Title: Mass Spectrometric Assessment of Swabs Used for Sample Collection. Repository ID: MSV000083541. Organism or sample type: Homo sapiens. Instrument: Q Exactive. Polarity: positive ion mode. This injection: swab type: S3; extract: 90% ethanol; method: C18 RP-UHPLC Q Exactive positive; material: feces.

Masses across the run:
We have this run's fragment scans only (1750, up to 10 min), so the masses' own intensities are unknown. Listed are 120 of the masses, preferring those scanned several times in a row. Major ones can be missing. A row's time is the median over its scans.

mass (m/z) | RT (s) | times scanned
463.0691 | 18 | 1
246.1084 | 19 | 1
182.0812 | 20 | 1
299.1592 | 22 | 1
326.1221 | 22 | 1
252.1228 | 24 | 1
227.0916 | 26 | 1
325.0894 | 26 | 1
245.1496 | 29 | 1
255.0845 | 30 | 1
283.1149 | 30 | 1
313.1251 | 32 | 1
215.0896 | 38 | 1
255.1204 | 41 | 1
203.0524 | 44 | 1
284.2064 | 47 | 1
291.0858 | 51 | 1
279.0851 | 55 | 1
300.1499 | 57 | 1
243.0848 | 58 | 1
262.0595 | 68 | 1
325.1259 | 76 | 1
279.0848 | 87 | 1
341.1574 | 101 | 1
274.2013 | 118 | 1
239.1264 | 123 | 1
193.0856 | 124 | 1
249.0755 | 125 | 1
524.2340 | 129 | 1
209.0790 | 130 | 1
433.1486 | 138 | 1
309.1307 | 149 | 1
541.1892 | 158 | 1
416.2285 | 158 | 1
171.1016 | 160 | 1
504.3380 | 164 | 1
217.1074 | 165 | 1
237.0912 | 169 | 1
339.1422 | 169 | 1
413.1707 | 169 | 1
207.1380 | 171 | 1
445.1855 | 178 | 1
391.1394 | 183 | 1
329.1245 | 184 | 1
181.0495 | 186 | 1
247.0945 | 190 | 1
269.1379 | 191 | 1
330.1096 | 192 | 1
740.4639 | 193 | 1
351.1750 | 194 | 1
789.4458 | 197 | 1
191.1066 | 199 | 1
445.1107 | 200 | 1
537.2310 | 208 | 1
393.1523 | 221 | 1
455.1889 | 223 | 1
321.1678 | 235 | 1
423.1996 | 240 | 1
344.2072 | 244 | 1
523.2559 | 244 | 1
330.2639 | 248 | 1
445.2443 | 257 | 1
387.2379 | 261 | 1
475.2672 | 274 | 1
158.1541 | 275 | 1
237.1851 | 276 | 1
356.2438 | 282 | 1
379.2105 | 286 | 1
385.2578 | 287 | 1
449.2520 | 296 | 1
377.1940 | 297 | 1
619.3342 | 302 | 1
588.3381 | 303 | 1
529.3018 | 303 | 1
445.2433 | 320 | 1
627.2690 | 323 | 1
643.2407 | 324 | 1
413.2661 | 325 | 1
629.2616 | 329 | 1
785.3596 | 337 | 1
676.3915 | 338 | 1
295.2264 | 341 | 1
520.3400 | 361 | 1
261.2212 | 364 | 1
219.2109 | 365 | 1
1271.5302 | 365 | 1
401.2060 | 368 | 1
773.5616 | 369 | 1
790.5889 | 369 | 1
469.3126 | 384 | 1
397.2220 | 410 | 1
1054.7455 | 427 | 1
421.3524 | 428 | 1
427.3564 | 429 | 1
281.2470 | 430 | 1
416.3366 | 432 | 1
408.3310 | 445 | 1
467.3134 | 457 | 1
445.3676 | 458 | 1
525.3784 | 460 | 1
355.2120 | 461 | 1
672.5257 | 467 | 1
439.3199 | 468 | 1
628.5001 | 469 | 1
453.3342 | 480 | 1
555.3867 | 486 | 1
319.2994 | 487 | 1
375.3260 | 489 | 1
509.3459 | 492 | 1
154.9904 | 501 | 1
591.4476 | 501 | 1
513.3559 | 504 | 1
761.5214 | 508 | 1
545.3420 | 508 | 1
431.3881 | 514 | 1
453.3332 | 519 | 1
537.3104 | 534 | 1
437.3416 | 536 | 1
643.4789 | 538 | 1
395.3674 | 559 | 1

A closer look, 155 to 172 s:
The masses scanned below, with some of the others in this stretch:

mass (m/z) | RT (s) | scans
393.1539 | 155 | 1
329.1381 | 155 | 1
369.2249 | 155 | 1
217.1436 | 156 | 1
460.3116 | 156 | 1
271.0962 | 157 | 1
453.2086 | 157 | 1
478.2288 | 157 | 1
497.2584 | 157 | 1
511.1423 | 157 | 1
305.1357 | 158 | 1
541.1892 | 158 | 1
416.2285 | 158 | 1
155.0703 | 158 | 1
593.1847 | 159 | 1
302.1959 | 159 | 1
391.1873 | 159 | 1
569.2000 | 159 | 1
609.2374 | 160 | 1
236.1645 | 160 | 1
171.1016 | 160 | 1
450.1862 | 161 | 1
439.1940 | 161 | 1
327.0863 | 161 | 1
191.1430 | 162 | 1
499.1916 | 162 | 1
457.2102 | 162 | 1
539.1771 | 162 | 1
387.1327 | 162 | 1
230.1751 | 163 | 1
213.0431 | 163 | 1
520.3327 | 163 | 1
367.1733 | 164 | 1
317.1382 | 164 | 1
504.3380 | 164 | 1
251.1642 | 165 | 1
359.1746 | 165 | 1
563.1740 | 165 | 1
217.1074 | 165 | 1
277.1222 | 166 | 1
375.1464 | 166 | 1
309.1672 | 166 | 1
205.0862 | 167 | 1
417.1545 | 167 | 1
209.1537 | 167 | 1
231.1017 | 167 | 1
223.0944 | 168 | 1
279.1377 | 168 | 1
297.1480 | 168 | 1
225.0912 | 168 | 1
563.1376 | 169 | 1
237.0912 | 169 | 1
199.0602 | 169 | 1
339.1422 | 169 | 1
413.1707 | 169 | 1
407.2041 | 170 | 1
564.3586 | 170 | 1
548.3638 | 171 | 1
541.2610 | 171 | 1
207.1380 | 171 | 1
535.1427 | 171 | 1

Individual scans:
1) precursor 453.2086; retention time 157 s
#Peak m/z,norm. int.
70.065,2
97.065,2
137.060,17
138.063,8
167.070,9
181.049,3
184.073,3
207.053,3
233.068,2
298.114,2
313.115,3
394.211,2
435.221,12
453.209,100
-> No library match. No formula scored well. Low-mass fragments fit 97.065 C6H9O+, 70.065 C4H8N+.

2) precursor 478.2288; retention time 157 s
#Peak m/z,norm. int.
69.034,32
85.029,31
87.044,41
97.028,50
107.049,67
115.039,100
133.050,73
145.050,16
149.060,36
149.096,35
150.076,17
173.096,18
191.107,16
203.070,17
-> [M+NH4]+ of C21H32O11; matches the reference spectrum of CC(CCc1ccc(O)cc1)OC1OC(COC2OCC(O)(CO)C2O)C(O)C(O)C1O. Regioisomers cannot be ruled out by MS2.
Annotated peaks: 69.034: C4H5O+; 85.029: C4H5O2+; 87.044: C4H7O2+; 97.028: C5H5O2+; 107.049: C7H7O+; 115.039: C5H7O3+; 133.050: C5H9O4+; 145.050: C6H9O4+; 149.060: C9H9O2+; 149.096: C10H13O+; 150.076: C5H12NO4+; 173.096: C12H13O+; 191.107: C12H15O2+; 203.070: C12H11O3+

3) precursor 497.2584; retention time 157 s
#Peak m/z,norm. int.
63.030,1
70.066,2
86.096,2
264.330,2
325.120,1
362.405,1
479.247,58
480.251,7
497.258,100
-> Best ion formula, uncertain: C20H42NaO12+. This ion alone may not settle the call.
Annotated peaks: 479.247: C20H40NaO11+; 497.258: precursor

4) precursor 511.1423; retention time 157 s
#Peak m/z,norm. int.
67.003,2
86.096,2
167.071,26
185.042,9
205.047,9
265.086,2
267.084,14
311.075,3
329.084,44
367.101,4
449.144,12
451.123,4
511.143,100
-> [M+Na]+ of C21H28O13; a weak lead is COC(=O)c1ccc(OC2OC(COC(=O)CC(C)(O)CC(=O)O)C(O)C(O)C2O)c(OC)c1 or something close to it.
Annotated peaks: 167.071: C9H11O3+; 185.042: C6H10NaO5+; 205.047: C9H10NaO4+; 265.086: C17H13O3+; 267.084: C11H16NaO6+; 311.075: C14H15O8+; 329.084: C12H18NaO9+; 367.101: C15H20NaO9+; 449.144: C20H26NaO10+; 451.123: C21H23O11+; 511.143: precursor

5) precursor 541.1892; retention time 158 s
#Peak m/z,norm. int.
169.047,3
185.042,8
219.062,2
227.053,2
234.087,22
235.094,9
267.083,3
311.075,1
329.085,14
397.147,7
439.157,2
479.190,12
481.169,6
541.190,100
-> Likely formula C23H34O13 ([M+Na]+, ion C23H34NaO13+). Class: Saccharolipids.
Possible structures for C23H34O13 [M+Na]+ (probability): 21% COc1cc(CCCO)cc(OC)c1OC1OC(COC(=O)CC(C)(O)CC(=O)O)C(O)C(O)C1O (in silico); 79% none of these
Annotated peaks: 169.047: C6H10NaO4+; 185.042: C6H10NaO5+; 219.062: C10H12NaO4+; 227.053: C8H12NaO6+; 234.087: C11H15NaO4+•; 235.094: C11H16NaO4+; 267.083: C11H16NaO6+; 311.075: C12H16NaO8+; 329.085: C12H18NaO9+; 397.147: C17H26NaO9+; 439.157: C19H28NaO10+; 479.190: C22H32NaO10+; 481.169: C21H30NaO11+; 541.190: precursor

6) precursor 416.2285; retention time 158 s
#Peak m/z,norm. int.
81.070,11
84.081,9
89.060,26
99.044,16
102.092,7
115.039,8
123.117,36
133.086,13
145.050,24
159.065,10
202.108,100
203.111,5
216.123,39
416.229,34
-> Likely formula C20H33NO8 ([M+H]+, ion C20H34NO8+).
Annotated peaks: 81.070: C6H9+; 84.081: C5H10N+; 89.060: C4H9O2+; 99.044: C5H7O2+; 102.092: C5H12NO+; 115.039: C5H7O3+; 123.117: C9H15+; 133.086: C6H13O3+; 145.050: C6H9O4+; 159.065: C7H11O4+; 202.108: C9H16NO4+; 216.123: C10H18NO4+; 416.229: precursor

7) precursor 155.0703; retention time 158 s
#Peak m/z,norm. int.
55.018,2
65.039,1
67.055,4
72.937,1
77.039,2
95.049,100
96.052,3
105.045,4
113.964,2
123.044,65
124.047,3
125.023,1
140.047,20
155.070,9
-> Likely formula C8H10O3 ([M+H]+, ion C8H11O3+).
Possible structures for C8H10O3 [M+H]+ (probability): 18% Syringol, COc1cccc(OC)c1O; 4% 2,5-Dimethoxyphenol, COc1ccc(OC)c(O)c1; 78% none of these
Annotated peaks: 67.055: C5H7+; 95.049: C6H7O+; 123.044: C7H7O2+; 140.047: C7H8O3+•; 155.070: precursor

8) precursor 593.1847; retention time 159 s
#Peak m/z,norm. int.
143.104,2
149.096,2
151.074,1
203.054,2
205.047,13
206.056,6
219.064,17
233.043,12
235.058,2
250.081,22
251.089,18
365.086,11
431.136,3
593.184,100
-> Likely formula C26H34O14 ([M+Na]+, ion C26H34NaO14+).
Possible structures for C26H34O14 [M+Na]+ (probability): 11% COc1cc(C(=O)OCC2OC(Oc3c(OC)cc(CC(O)CO)cc3OC)C(O)C(O)C2O)cc(OC)c1O (in silico); 89% none of these
Annotated peaks: 149.096: C10H13O+; 151.074: C7H12NaO2+; 203.054: C6H12NaO6+; 205.047: C9H10NaO4+; 206.056: C9H11NaO4+•; 219.064: C10H12NaO4+; 233.043: C10H10NaO5+; 235.058: C10H12NaO5+; 250.081: C11H15NaO5+•; 251.089: C11H16NaO5+; 431.136: C22H23O9+; 593.184: precursor

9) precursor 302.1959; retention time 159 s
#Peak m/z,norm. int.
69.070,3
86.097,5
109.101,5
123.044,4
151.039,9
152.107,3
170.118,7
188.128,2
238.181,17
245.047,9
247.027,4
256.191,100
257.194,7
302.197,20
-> Likely formula C15H27NO5 ([M+H]+, ion C15H28NO5+).
Annotated peaks: 86.097: C5H12N+; 109.101: C8H13+; 123.044: C7H7O2+; 151.039: C8H7O3+; 170.118: C9H16NO2+; 238.181: C14H24NO2+; 256.191: C14H26NO3+; 302.197: precursor

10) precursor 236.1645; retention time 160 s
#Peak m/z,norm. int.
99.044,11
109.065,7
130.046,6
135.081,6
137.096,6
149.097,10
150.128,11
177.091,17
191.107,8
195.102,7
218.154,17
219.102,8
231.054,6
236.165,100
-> The ion is C14H22NO2+.
Possible structures for C14H18O2 [M+NH4]+ (probability): 14% Dimethylbenzyl carbinyl crotonate, CC=CC(=O)OC(C)(C)Cc1ccccc1; 86% none of these
Annotated peaks: 99.044: C5H7O2+; 109.065: C7H9O+; 135.081: C9H11O+; 137.096: C9H13O+; 149.097: C10H13O+; 150.128: C10H16N+; 177.091: C11H13O2+; 191.107: C12H15O2+; 218.154: C14H20NO+; 236.165: precursor

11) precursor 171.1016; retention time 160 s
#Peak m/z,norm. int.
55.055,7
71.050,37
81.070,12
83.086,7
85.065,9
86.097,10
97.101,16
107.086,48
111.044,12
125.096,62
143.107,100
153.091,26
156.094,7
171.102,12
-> The ion is C9H15O3+.
Annotated peaks: 55.055: C4H7+; 71.050: C4H7O+; 81.070: C6H9+; 83.086: C6H11+; 85.065: C5H9O+; 97.101: C7H13+; 107.086: C8H11+; 111.044: C6H7O2+; 143.107: C8H15O2+; 153.091: C9H13O2+; 171.102: precursor

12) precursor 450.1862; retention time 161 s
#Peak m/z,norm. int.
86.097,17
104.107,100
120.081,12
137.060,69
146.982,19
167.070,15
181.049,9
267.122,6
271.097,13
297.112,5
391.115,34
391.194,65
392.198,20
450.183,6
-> Probably LPC 9:1;O2, C17H34NO9P, as [M+Na]+.
Annotated peaks: 86.097: C5H12N+; 104.107: C5H14NO+; 120.081: C8H10N+; 137.060: C8H9O2+; 146.982: C2H5NaO4P+; 167.070: C9H11O3+; 181.049: C9H9O4+; 391.115: C14H25NaO9P+; 450.183: precursor

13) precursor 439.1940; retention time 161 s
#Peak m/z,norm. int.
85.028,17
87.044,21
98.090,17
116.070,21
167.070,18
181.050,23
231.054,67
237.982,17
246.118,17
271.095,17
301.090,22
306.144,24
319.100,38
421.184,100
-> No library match. No formula scored well. Neutral losses: H2O to 421.184. Low-mass fragments fit 116.070 C5H10NO2+, 87.044 C4H7O2+, 85.028 C4H5O2+.

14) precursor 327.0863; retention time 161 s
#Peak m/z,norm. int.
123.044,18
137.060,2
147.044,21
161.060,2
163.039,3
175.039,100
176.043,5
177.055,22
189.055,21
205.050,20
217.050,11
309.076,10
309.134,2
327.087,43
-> The ion is C18H15O6+. Class: Flavonoids.
Annotated peaks: 123.044: C7H7O2+; 147.044: C9H7O2+; 175.039: C10H7O3+; 177.055: C10H9O3+; 189.055: C11H9O3+; 205.050: C11H9O4+; 217.050: C12H9O4+; 309.076: C18H13O5+; 327.087: precursor

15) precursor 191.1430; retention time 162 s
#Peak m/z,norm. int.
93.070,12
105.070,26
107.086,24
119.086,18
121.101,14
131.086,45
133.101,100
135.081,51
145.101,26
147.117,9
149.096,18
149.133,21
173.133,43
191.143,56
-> The ion is C13H19O+.
Annotated peaks: 93.070: C7H9+; 105.070: C8H9+; 107.086: C8H11+; 119.086: C9H11+; 131.086: C10H11+; 133.101: C10H13+; 135.081: C9H11O+; 145.101: C11H13+; 147.117: C11H15+; 149.096: C10H13O+; 149.133: C11H17+; 173.133: C13H17+; 191.143: precursor

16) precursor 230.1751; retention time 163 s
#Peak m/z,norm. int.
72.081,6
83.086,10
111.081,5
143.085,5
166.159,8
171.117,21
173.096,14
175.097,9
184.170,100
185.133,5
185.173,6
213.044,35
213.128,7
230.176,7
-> Likely formula C12H23NO3 ([M+H]+, ion C12H24NO3+).
Annotated peaks: 72.081: C4H10N+; 83.086: C6H11+; 111.081: C7H11O+; 166.159: C11H20N+; 184.170: C11H22NO+; 230.176: precursor

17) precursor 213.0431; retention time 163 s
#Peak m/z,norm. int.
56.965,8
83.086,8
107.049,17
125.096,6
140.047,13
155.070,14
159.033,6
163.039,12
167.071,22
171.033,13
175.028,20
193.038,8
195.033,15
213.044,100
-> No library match. No formula scored well. Neutral losses: H2O to 195.033, C2H2O to 171.033. Low-mass fragments fit 107.049 C7H7O+.

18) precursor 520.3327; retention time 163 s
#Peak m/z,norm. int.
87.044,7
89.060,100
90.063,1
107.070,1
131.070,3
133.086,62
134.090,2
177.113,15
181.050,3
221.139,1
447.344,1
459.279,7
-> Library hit: undecaethylene glycol; C22H46O12; [M+NH4]+; OCCOCCOCCOCCOCCOCCOCCOCCOCCOCCOCCO. Class: Organooxygen compounds.
Annotated peaks: 87.044: C4H7O2+; 89.060: C4H9O2+ from *CCOCCO; 131.070: C6H11O3+; 133.086: C6H13O3+ from *CCOCCOCCO; 177.113: C8H17O4+ from *CCOCCOCCOCCO; 221.139: C10H21O5+ from *CCOCCOCCOCCOCCO

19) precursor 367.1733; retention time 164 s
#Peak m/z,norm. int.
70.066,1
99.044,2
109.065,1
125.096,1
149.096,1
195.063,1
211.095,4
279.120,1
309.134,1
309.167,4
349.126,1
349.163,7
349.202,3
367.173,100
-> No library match. No formula scored well. Neutral losses: H2O to 349.163. Low-mass fragments fit 149.096 C10H13O+, 109.065 C7H9O+, 99.044 C5H7O2+, 70.066 C4H8N+.

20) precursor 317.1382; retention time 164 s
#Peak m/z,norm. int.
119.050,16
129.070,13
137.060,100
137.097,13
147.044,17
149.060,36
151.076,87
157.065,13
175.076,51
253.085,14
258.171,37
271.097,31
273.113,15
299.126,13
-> Formula only (level 4): ion C18H21O5+; adduct uncertain.
Annotated peaks: 119.050: C8H7O+; 129.070: C10H9+; 137.060: C8H9O2+; 137.097: C9H13O+; 147.044: C9H7O2+; 149.060: C9H9O2+; 151.076: C9H11O2+; 157.065: C11H9O+; 175.076: C11H11O2+; 253.085: C16H13O3+; 271.097: C16H15O4+; 273.113: C16H17O4+

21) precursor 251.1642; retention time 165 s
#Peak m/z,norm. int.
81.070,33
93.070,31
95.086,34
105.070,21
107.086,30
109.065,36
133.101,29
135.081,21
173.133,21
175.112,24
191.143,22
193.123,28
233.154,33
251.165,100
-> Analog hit: Dihydroartemisinin | CC1CCC2C(C)C(O)OC3OC4(C)CCC1C32OO4 | [M+H-2H2O]+ | delta +2.0157 | +H2. That gives C15H23O3+. The formula is firmer than the structure.
Annotated peaks: 81.070: C6H9+; 93.070: C7H9+; 95.086: C7H11+; 105.070: C8H9+; 107.086: C8H11+; 109.065: C7H9O+; 133.101: C10H13+; 135.081: C9H11O+; 173.133: C13H17+; 175.112: C12H15O+; 191.143: C13H19O+; 193.123: C12H17O2+; 233.154: C15H21O2+; 251.165: precursor

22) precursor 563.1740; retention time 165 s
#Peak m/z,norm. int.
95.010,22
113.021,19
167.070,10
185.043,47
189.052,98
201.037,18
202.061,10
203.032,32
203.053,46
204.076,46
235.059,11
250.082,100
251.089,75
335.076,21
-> Likely formula C25H32O13 ([M+Na]+, ion C25H32NaO13+).
Annotated peaks: 95.010: C3H4NaO2+; 113.021: C3H6NaO3+; 167.070: C9H11O3+; 185.043: C6H10NaO5+; 189.052: C9H10NaO3+; 201.037: C6H10NaO6+; 203.032: C9H8NaO4+; 203.053: C6H12NaO6+; 204.076: C10H13NaO3+•; 250.082: C11H15NaO5+•; 251.089: C11H16NaO5+; 335.076: C16H15O8+

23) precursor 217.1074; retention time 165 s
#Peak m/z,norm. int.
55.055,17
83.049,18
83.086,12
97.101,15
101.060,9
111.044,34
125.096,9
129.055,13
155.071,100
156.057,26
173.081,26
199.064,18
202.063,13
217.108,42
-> Best ion formula, uncertain: C10H17O5+.
Possible structures for C10H16O5 [M+H]+ (probability): 18% Lactone G (AA-DEG), O=C1CCCCC(=O)OCCOCCO1; 82% none of these
Annotated peaks: 55.055: C4H7+; 83.049: C5H7O+; 83.086: C6H11+; 97.101: C7H13+; 101.060: C5H9O2+; 111.044: C6H7O2+; 129.055: C6H9O3+; 155.071: C8H11O3+; 173.081: C8H13O4+; 217.108: precursor

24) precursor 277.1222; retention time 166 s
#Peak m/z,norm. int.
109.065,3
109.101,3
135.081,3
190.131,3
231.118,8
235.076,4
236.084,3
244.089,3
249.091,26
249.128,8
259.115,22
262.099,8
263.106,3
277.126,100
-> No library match. No formula scored well. Neutral losses: CO to 249.128, C2H4 to 249.091, C3H6 to 235.076, CH2O2 to 231.118. Low-mass fragments fit 109.101 C8H13+, 109.065 C7H9O+.

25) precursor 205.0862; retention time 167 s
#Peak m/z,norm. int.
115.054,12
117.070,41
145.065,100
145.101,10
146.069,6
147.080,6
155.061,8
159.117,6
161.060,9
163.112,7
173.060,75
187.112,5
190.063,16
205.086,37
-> Level 3: related to the [M+H-H2O]+ ion of Sinapyl alcohol, COc1cc(C=CCO)cc(OC)c1O, with +C (+12.0000 Da). That gives C12H13O3+. The link is tentative.
Annotated peaks: 115.054: C9H7+; 117.070: C9H9+; 145.065: C10H9O+; 147.080: C10H11O+; 161.060: C10H9O2+; 173.060: C11H9O2+; 190.063: C11H10O3+•; 205.086: precursor

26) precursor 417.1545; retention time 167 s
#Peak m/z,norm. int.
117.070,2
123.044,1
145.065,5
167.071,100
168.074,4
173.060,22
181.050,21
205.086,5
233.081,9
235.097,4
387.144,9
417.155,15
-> The ion is C22H25O8+. Class: Furanoid lignans.
Annotated peaks: 145.065: C10H9O+; 167.071: C9H11O3+; 173.060: C11H9O2+; 181.050: C9H9O4+; 205.086: C12H13O3+; 233.081: C13H13O4+; 235.097: C13H15O4+; 387.144: C21H23O7+; 417.155: precursor

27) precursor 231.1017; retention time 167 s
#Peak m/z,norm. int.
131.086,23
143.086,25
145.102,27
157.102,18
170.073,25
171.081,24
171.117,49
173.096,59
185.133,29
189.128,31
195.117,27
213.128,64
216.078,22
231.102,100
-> Likely formula C14H14O3 ([M+H]+, ion C14H15O3+).
Possible structures for C14H14O3 [M+H]+ (probability): 22% Aucuparin, COc1cc(-c2ccccc2)cc(OC)c1O; 78% none of these
Annotated peaks: 131.086: C10H11+; 143.086: C11H11+; 145.102: C11H13+; 157.102: C12H13+; 170.073: C12H10O+•; 171.081: C12H11O+; 173.096: C12H13O+; 216.078: C13H12O3+•; 231.102: precursor

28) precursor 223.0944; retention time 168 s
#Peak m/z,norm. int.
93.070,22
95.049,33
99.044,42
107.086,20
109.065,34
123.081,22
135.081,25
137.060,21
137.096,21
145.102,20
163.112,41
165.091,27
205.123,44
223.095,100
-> Likely formula C10H16O4 ([M+Na]+, ion C10H16NaO4+). A better scan would help confirm this.
Annotated peaks: 93.070: C7H9+; 95.049: C6H7O+; 99.044: C5H7O2+; 107.086: C8H11+; 109.065: C7H9O+; 123.081: C8H11O+; 135.081: C9H11O+; 137.060: C8H9O2+; 137.096: C9H13O+; 165.091: C10H13O2+; 223.095: precursor

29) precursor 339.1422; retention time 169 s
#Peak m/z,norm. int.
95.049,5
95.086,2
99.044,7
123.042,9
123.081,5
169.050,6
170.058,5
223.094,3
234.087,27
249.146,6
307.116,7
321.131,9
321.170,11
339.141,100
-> Best ion formula, uncertain: C15H24NaO7+. A better scan would help confirm this.
Annotated peaks: 95.049: C6H7O+; 95.086: C7H11+; 99.044: C5H7O2+; 123.042: C5H8NaO2+; 123.081: C8H11O+; 169.050: C8H9O4+; 170.058: C8H10O4+•; 223.094: C10H16NaO4+; 234.087: C11H15NaO4+•; 249.146: C13H22NaO3+; 307.116: C14H20NaO6+; 321.131: C15H22NaO6+; 339.141: precursor

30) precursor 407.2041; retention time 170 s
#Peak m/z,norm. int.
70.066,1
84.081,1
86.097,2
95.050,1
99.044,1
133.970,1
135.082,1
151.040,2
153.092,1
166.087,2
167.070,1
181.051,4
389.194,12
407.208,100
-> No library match. No formula scored well. Neutral losses: H2O to 389.194. Low-mass fragments fit 99.044 C5H7O2+, 95.050 C6H7O+, 86.097 C5H12N+, 84.081 C5H10N+, 70.066 C4H8N+.

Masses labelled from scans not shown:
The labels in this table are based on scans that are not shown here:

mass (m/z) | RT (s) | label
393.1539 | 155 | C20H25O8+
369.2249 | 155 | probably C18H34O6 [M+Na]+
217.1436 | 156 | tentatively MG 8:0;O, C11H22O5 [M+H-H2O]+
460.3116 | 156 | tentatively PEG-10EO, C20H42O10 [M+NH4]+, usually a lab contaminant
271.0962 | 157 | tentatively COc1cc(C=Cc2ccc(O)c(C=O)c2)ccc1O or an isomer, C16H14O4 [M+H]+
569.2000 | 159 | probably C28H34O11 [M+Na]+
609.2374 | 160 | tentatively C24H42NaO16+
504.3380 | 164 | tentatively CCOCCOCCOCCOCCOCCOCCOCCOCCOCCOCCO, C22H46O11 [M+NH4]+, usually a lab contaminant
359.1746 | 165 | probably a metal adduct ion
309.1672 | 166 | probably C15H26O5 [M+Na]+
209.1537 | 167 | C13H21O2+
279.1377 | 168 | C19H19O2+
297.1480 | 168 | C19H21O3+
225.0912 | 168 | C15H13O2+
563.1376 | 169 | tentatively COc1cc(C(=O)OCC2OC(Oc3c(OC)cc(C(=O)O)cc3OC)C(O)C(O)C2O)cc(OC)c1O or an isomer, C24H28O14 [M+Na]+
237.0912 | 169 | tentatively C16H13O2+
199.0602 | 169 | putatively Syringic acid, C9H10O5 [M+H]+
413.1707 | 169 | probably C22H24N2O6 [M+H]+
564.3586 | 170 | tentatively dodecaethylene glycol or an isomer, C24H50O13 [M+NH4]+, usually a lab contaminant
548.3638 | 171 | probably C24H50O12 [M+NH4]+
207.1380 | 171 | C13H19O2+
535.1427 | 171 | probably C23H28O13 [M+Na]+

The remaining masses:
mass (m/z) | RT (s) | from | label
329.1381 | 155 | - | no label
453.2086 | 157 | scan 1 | no label
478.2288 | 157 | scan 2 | putatively CC(CCc1ccc(O)cc1)OC1OC(COC2OCC(O)(CO)C2O)C(O)C(O)C1O or an isomer, C21H32O11 [M+NH4]+
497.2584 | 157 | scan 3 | tentatively C20H42NaO12+
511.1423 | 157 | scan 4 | tentatively COC(=O)c1ccc(OC2OC(COC(=O)CC(C)(O)CC(=O)O)C(O)C(O)C2O)c(OC)c1 or an isomer, C21H28O13 [M+Na]+
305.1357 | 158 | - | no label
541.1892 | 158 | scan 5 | probably C23H34O13 [M+Na]+
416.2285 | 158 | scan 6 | probably C20H33NO8 [M+H]+
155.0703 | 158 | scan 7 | probably C8H10O3 [M+H]+
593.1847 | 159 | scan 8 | probably C26H34O14 [M+Na]+
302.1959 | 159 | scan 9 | probably C15H27NO5 [M+H]+
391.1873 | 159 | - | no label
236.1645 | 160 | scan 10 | C14H22NO2+
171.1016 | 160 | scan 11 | C9H15O3+
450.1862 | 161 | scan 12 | likely LPC 9:1;O2, C17H34NO9P [M+Na]+
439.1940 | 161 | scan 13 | no label
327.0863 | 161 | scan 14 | C18H15O6+
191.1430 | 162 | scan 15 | C13H19O+
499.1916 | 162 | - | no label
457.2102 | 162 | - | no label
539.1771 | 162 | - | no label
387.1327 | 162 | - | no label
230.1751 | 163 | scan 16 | probably C12H23NO3 [M+H]+
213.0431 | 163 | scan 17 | no label
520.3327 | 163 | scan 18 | putatively undecaethylene glycol, C22H46O12 [M+NH4]+, usually a lab contaminant
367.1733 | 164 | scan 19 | no label
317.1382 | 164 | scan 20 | C18H21O5+
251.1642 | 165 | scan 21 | C15H23O3+
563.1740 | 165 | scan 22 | probably C25H32O13 [M+Na]+
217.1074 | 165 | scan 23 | tentatively C10H17O5+
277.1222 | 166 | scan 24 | no label
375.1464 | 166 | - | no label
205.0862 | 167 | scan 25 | C12H13O3+
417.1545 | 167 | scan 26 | C22H25O8+
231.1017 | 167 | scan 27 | probably C14H14O3 [M+H]+
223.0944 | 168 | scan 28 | probably C10H16O4 [M+Na]+
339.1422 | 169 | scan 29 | tentatively C15H24NaO7+
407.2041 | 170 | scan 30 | no label
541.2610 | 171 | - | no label